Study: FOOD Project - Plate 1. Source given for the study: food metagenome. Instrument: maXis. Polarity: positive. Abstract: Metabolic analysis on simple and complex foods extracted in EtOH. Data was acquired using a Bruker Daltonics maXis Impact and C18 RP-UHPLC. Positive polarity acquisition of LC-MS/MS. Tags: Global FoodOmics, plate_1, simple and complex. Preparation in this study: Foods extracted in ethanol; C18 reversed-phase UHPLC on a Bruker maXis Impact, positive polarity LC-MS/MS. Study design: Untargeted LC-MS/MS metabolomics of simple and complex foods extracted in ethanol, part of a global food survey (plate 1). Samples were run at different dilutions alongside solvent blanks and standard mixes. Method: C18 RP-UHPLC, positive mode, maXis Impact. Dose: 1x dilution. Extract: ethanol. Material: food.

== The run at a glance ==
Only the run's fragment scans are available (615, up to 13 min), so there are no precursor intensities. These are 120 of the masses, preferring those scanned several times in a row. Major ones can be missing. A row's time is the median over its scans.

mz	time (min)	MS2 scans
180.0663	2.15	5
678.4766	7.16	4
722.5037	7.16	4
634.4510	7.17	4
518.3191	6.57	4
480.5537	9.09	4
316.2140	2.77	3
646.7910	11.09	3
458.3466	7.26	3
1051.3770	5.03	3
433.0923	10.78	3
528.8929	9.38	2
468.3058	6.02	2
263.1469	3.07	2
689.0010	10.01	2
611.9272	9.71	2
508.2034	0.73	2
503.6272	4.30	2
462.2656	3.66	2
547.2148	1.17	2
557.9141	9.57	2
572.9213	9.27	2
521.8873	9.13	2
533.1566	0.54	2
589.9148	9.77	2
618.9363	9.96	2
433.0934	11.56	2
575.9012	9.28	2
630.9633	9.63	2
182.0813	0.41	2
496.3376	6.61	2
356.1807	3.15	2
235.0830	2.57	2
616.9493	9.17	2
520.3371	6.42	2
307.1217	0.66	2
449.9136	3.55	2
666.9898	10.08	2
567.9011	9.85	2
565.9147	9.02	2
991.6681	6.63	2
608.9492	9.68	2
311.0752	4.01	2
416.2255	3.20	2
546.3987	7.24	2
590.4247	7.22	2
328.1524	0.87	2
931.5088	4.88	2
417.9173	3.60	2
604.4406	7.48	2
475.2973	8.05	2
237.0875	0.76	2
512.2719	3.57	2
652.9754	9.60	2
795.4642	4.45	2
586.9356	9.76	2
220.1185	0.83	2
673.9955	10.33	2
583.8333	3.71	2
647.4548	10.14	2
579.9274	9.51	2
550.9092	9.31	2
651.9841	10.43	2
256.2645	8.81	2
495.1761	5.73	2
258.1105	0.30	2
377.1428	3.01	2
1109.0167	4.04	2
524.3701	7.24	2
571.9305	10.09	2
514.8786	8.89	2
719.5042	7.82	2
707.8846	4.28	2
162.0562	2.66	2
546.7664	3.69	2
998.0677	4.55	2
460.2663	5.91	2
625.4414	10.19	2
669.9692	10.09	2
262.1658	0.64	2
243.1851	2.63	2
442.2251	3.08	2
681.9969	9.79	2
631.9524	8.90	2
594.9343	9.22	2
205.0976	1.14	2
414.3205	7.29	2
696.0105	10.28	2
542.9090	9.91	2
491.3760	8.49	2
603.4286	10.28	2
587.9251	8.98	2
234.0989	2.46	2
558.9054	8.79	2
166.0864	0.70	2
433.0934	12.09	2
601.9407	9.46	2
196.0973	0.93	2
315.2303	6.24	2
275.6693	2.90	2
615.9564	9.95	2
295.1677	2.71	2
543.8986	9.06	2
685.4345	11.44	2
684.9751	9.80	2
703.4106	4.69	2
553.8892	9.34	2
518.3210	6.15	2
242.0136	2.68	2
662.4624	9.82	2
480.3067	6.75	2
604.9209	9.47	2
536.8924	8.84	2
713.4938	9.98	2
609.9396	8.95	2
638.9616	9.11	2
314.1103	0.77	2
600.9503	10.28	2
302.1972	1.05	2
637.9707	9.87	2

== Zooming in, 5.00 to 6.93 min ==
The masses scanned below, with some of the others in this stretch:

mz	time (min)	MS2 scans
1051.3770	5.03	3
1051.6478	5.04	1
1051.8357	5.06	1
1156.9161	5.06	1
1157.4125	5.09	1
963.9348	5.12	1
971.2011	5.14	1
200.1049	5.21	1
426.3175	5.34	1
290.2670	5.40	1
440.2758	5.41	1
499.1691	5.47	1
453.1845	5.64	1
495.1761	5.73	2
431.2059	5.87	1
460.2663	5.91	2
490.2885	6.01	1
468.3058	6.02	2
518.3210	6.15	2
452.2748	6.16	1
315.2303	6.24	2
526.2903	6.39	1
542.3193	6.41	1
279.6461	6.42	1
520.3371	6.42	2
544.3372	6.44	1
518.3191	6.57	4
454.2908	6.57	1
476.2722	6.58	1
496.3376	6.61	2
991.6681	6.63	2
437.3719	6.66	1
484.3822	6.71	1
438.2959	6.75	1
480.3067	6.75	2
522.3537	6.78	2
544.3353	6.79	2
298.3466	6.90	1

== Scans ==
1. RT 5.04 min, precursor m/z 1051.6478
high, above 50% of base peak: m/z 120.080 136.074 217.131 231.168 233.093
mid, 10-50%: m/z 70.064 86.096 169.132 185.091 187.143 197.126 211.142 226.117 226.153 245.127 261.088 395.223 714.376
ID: Fragments with one fitting formula: 86.096 C5H12N+, 70.064 C4H8N+. Commonly read as 86.096 (leucine or isoleucine immonium), 70.064 (proline immonium), though other structures fit.

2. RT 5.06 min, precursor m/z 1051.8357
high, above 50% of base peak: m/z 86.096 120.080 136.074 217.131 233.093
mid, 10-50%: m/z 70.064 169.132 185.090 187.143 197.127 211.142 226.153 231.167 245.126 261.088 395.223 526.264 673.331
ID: Fragments with one fitting formula: 86.096 C5H12N+, 70.064 C4H8N+. Commonly read as 86.096 (leucine or isoleucine immonium), 70.064 (proline immonium), though other structures fit.

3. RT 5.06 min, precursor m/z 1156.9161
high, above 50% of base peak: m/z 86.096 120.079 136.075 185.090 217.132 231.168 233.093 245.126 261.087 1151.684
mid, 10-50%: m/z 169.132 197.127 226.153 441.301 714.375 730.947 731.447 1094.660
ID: Fragments with one fitting formula: 86.096 C5H12N+. Commonly read as 86.096 (leucine or isoleucine immonium), though other structures fit.

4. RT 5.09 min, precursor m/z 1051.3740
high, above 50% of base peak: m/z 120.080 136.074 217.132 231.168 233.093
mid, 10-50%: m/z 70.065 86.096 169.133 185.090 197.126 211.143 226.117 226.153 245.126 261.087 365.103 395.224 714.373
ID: Fragments with one fitting formula: 86.096 C5H12N+, 70.065 C4H8N+. Commonly read as 86.096 (leucine or isoleucine immonium), 70.065 (proline immonium), though other structures fit.

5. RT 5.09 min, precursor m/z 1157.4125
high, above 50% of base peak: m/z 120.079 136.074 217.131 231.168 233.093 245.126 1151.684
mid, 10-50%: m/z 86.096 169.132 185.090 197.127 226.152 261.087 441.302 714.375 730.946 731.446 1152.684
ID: Fragments with one fitting formula: 86.096 C5H12N+. Commonly read as 86.096 (leucine or isoleucine immonium), though other structures fit.

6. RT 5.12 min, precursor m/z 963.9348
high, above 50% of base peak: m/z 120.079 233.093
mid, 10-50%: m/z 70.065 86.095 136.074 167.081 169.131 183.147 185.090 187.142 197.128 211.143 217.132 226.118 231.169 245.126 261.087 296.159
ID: Fragments with one fitting formula: 86.095 C5H12N+, 70.065 C4H8N+. Commonly read as 86.095 (leucine or isoleucine immonium), 70.065 (proline immonium), though other structures fit.

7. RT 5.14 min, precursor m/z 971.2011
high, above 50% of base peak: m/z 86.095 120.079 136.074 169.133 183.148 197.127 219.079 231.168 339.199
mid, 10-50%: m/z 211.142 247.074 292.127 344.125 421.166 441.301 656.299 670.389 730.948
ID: Fragments with one fitting formula: 86.095 C5H12N+. Commonly read as 86.095 (leucine or isoleucine immonium), though other structures fit.

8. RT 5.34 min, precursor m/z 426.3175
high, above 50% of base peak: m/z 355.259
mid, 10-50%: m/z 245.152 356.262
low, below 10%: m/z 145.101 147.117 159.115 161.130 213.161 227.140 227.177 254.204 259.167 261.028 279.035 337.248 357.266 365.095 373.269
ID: The ion is C24H44NO5+. Likely class: Steroids and steroid derivatives.
Annotated peaks:
145.101 = C11H13+
147.117 = C11H15+
159.115 = C12H15+
161.130 = C12H17+
213.161 = C16H21+
227.140 = C16H19O+
227.177 = C17H23+
337.248 = C24H33O+
355.259 = C24H35O2+
373.269 = C24H37O3+ loss of 2 H2O + NH3

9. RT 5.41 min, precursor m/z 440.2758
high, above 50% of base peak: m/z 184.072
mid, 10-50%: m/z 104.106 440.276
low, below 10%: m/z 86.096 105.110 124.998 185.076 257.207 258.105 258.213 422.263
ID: [M+H]+ of LPC 12:0, C20H42NO7P (rule-based lipid annotation).
Annotated peaks:
86.096 = C5H12N+
104.106 = C5H14NO+
124.998 = C2H6O4P+
184.072 = C5H15NO4P+
440.276 = C20H43NO7P+ (precursor)

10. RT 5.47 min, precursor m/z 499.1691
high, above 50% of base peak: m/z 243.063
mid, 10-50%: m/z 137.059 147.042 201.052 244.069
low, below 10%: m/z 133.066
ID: Formula candidates: C23H32O10P+ 0.18.

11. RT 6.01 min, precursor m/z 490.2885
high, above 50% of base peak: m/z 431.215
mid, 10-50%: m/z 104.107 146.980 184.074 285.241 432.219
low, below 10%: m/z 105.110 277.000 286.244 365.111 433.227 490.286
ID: Level 3: C22H46NO7P | [M+Na]+ | LPC 14:0 or isomer. Branching and the place of the chain on the backbone are not determined.
Annotated peaks:
104.107 = C5H14NO+
146.980 = C2H5NaO4P+
285.241 = C17H33O3+
431.215 = C19H37NaO7P+ loss of C3H9N
433.227 = C19H39NaO7P+ loss of C3H7N
490.286 = C22H46NNaO7P+ (precursor)

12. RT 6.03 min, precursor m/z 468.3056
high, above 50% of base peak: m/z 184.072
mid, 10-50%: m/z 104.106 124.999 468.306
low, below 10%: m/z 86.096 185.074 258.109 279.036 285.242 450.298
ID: Elutes with scan 11, and the two masses fit one molecule, C22H46NO7P, as [M+Na]+ there and [M+H]+ here. Level 3: LPC 14:0 | C22H46NO7P | [M+H]+.
Annotated peaks:
86.096 = C5H12N+
104.106 = C5H14NO+
124.999 = C2H6O4P+
184.072 = C5H15NO4P+
285.242 = C17H33O3+
468.306 = C22H47NO7P+ (precursor)

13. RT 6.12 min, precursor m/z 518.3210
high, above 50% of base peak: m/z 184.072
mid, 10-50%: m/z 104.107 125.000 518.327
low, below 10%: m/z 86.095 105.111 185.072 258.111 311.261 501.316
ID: Level 3: LPC 18:3 | C26H48NO7P | [M+H]+.
Annotated peaks:
86.095 = C5H12N+
104.107 = C5H14NO+
125.000 = C2H6O4P+
184.072 = C5H15NO4P+
518.327 = C26H49NO7P+ (precursor)

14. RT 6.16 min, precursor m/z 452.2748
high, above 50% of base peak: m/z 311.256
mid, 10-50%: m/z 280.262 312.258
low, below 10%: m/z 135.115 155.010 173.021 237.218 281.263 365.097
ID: LPE 16:1, C21H42NO7P, [M+H]+; lysophosphatidylethanolamine by its class-specific fragments. Double-bond position and branching are not determined.
Annotated peaks:
135.115 = C10H15+
155.010 = C3H8O5P+
237.218 = C16H29O+
280.262 = C18H34NO+
311.256 = C19H35O3+

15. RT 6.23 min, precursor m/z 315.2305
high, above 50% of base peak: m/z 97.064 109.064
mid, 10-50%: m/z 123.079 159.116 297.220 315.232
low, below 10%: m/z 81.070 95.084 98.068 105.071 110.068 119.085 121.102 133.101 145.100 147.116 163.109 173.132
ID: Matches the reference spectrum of progesterone. Formula C21H30O2, ion [M+H]+, structure CC(=O)C1CCC2C3CCC4=CC(=O)CCC4(C)C3CCC12C. The isomer CC(=O)C1CCC2C3CC=C4CC(=O)CCC4(C)C3CCC12C fits about as well. Class: Steroids and steroid derivatives.
Annotated peaks:
81.070 = C6H9+
95.084 = C7H11+
97.064 = C6H9O+
105.071 = C8H9+
109.064 = C7H9O+
119.085 = C9H11+
121.102 = C9H13+
123.079 = C8H11O+
133.101 = C10H13+
145.100 = C11H13+
147.116 = C11H15+
159.116 = C12H15+
173.132 = C13H17+
297.220 = C21H29O+ loss of H2O
315.232 = C21H31O2+ (precursor)

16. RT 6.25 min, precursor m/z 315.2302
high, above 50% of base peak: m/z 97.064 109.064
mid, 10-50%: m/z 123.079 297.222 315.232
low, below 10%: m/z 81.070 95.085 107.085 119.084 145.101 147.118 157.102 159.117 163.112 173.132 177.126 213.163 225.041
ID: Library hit: progesterone; C21H30O2; [M+H]+; CC(=O)C1CCC2C3CCC4=CC(=O)CCC4(C)C3CCC12C. Ambiguous: CC(=O)C1CCC2C3CC=C4CC(=O)CCC4(C)C3CCC12C fits too.
Annotated peaks:
81.070 = C6H9+
95.085 = C7H11+
97.064 = C6H9O+
107.085 = C8H11+
109.064 = C7H9O+
119.084 = C9H11+
123.079 = C8H11O+
145.101 = C11H13+
147.118 = C11H15+
157.102 = C12H13+
159.117 = C12H15+
163.112 = C11H15O+
173.132 = C13H17+
177.126 = C12H17O+
213.163 = C16H21+
297.222 = C21H29O+ loss of H2O
315.232 = C21H31O2+ (precursor)

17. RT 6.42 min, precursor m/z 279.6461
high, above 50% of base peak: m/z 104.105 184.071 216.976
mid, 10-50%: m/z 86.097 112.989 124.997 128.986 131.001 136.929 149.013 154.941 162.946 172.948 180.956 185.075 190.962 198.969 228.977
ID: Unassigned.

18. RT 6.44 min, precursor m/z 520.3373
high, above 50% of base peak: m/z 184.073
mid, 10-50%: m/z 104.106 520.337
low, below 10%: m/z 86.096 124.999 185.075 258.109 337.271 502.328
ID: Fragments are those of a lysophosphatidylcholine. Mass fits LPC 18:2, C26H50NO7P, as [M+H]+.
Annotated peaks:
86.096 = C5H12N+
104.106 = C5H14NO+
124.999 = C2H6O4P+
184.073 = C5H15NO4P+
520.337 = C26H51NO7P+ (precursor)

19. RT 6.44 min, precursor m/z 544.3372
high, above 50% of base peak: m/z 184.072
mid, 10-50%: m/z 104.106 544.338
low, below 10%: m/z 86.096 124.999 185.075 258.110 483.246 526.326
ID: lysophosphatidylcholine; LPC 20:4; C28H50NO7P; [M+H]+.
Annotated peaks:
86.096 = C5H12N+
104.106 = C5H14NO+
124.999 = C2H6O4P+
184.072 = C5H15NO4P+
526.326 = C28H49NO6P+ loss of H2O
544.338 = C28H51NO7P+ (precursor)

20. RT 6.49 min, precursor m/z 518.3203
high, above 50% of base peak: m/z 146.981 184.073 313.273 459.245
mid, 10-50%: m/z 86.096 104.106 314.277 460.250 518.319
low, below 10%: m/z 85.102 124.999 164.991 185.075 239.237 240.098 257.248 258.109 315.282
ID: Tentative: LPC 16:0 (C24H50NO7P, [M+Na]+).
Annotated peaks:
85.102 = C6H13+
86.096 = C5H12N+
104.106 = C5H14NO+
146.981 = C2H5NaO4P+
313.273 = C19H37O3+
459.245 = C21H41NaO7P+ loss of C3H9N
518.319 = C24H50NNaO7P+ (precursor)

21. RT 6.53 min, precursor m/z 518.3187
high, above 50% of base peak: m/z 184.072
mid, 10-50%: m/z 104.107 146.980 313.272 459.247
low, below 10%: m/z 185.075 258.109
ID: The ion is C24H50NNaO7P+. Likely class: Glycerophospholipids.
Annotated peaks:
104.107 = C5H14NO+
146.980 = C2H5NaO4P+
313.272 = C19H37O3+
459.247 = C21H41NaO7P+ loss of C3H9N

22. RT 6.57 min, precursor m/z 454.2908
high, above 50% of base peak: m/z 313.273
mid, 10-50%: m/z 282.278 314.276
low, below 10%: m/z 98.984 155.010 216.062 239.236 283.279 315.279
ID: Level 3: LPE 16:0 | C21H44NO7P | [M+H]+.
Annotated peaks:
155.010 = C3H8O5P+
282.278 = C18H36NO+
313.273 = C19H37O3+

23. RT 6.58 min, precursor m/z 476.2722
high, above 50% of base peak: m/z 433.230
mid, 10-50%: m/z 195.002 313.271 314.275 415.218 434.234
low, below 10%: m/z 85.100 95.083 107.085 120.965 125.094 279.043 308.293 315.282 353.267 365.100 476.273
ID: Appears at about the same time as scan 22, and together they fit one molecule, C21H44NO7P, as [M+H]+ there and [M+Na]+ here. [M+Na]+ of C21H44NO7P. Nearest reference: LPE 16:0; the fit is partial. Belongs to lysophosphatidylethanolamine.
Annotated peaks:
85.100 = C6H13+
313.271 = C19H37O3+
353.267 = C19H38NaO4+
415.218 = C19H37NaO6P+ loss of C2H7NO
433.230 = C19H39NaO7P+ loss of C2H5N
476.273 = C21H44NNaO7P+ (precursor)

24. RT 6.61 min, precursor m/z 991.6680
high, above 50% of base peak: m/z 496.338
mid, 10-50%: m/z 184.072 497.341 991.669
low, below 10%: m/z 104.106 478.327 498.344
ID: Appears at about the same time as scan 20, and together they fit one molecule, C24H50NO7P, as [M+Na]+ there and [2M+H]+ here. So this ion is probably C48H101N2O14P2+.
Annotated peaks:
104.106 = C5H14NO+
184.072 = C5H15NO4P+
991.669 = C48H101N2O14P2+ (precursor)

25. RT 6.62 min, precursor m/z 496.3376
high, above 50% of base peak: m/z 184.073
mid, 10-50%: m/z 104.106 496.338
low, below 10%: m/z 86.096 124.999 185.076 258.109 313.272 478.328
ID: Elutes with scan 20, and the two masses fit one molecule, C24H50NO7P, as [M+Na]+ there and [M+H]+ here. LPC 16:0, C24H50NO7P, [M+H]+; lysophosphatidylcholine by its class-specific fragments.
Annotated peaks:
86.096 = C5H12N+
104.106 = C5H14NO+
124.999 = C2H6O4P+
184.073 = C5H15NO4P+
313.272 = C19H37O3+
496.338 = C24H51NO7P+ (precursor)

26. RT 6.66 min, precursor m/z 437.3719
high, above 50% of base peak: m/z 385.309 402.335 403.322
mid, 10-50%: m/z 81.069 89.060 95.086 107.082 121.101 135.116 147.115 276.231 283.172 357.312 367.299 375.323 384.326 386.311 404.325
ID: Precursor loses H2O + NH3 to 402.335. Formula candidates: C26H49N2O3+ 0.62. If right, neutral C26H48N2O3, [M+H]+. Under C26H49N2O3+: peaks explained: 402.335 C26H44NO2+, 384.326 C26H42NO+, 375.323 C25H43O2+, 276.231 C18H30NO+, 147.115 C11H15+, 135.116 C10H15+, 121.101 C9H13+, 107.082 C3H11N2O2+, 95.086 C7H11+, 81.069 C6H9+.

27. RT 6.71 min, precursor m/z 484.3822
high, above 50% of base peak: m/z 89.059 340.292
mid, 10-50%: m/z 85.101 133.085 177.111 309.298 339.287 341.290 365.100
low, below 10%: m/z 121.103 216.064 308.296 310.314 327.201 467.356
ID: Fragments with one fitting formula: 121.103 C9H13+, 89.059 C4H9O2+, 85.101 C6H13+. Commonly read as 89.059 (polyethylene glycol unit), though other structures fit.

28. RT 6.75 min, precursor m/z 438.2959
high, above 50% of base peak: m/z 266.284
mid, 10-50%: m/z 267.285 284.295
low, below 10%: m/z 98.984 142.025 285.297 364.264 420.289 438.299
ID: Tentative: LPE O-16:1 (C21H44NO6P, [M+H]+). Compound class: ether lysophosphatidylethanolamine.
Annotated peaks:
98.984 = H4O4P+
142.025 = C2H9NO4P+
266.284 = C18H36N+
284.295 = C18H38NO+
420.289 = C21H43NO5P+ loss of H2O
438.299 = C21H45NO6P+ (precursor)

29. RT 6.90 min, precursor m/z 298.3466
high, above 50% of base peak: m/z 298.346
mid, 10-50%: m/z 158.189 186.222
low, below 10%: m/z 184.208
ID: The ion is C20H44N+. Likely class: Organonitrogen compounds.
Annotated peaks:
158.189 = C10H24N+
186.222 = C12H28N+
298.346 = C20H44N+ (precursor)

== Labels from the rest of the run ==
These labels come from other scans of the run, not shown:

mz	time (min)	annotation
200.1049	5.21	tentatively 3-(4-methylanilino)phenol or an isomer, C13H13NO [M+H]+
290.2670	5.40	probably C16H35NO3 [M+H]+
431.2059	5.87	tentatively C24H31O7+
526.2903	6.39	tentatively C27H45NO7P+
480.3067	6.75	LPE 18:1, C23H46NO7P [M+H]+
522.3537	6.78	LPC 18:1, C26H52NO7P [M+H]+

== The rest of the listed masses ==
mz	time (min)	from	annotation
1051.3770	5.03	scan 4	unlabelled
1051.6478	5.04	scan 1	unlabelled
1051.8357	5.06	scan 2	unlabelled
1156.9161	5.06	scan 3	unlabelled
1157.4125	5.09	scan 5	unlabelled
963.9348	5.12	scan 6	unlabelled
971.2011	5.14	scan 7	unlabelled
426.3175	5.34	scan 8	C24H44NO5+
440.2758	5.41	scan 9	LPC 12:0, C20H42NO7P [M+H]+
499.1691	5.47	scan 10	unlabelled
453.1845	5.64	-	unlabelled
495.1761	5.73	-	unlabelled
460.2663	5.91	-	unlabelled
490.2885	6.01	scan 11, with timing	probably [M+Na]+ of the molecule that gives 468.3058 (LPC 14:0)
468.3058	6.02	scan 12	LPC 14:0, C22H46NO7P [M+H]+
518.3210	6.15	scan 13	LPC 18:3, C26H48NO7P [M+H]+
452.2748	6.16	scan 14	LPE 16:1, C21H42NO7P [M+H]+
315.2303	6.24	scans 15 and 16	putatively progesterone or an isomer, C21H30O2 [M+H]+
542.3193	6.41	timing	probably [M+Na]+ of the molecule that gives 520.3371 (LPC 18:2)
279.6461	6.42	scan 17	unlabelled
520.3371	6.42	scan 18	LPC 18:2, C26H50NO7P [M+H]+
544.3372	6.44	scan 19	LPC 20:4, C28H50NO7P [M+H]+
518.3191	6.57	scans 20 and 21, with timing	probably [M+Na]+ of the molecule that gives 496.3376 (LPC 16:0)
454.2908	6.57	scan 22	LPE 16:0, C21H44NO7P [M+H]+
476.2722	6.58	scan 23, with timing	probably [M+Na]+ of the molecule that gives 454.2908 (LPE 16:0)
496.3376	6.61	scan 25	LPC 16:0, C24H50NO7P [M+H]+
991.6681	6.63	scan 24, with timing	probably [2M+H]+ of the molecule that gives 496.3376 (LPC 16:0)
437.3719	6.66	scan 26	unlabelled
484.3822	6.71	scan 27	unlabelled
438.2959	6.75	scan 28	tentatively LPE O-16:1 or an isomer, C21H44NO6P [M+H]+
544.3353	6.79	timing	probably [M+Na]+ of the molecule that gives 522.3537 (LPC 18:1)
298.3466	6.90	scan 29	C20H44N+

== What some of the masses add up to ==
- At 6.02 min, 2 masses probably come from one molecule, LPC 14:0 (C22H46NO7P): 468.3058 [M+H]+ and 490.2885 [M+Na]+.
- At 6.42 min, 2 masses probably come from one molecule, LPC 18:2 (C26H50NO7P): 520.3371 [M+H]+ and 542.3193 [M+Na]+.
- At 6.57 min, 2 masses probably come from one molecule, LPE 16:0 (C21H44NO7P): 454.2908 [M+H]+ and 476.2722 [M+Na]+.
- At 6.61 min, 3 masses probably come from one molecule, LPC 16:0 (C24H50NO7P): 496.3376 [M+H]+, 518.3191 [M+Na]+ and 991.6681 [2M+H]+.
- At 6.78 min, 2 masses probably come from one molecule, LPC 18:1 (C26H52NO7P): 522.3537 [M+H]+ and 544.3353 [M+Na]+.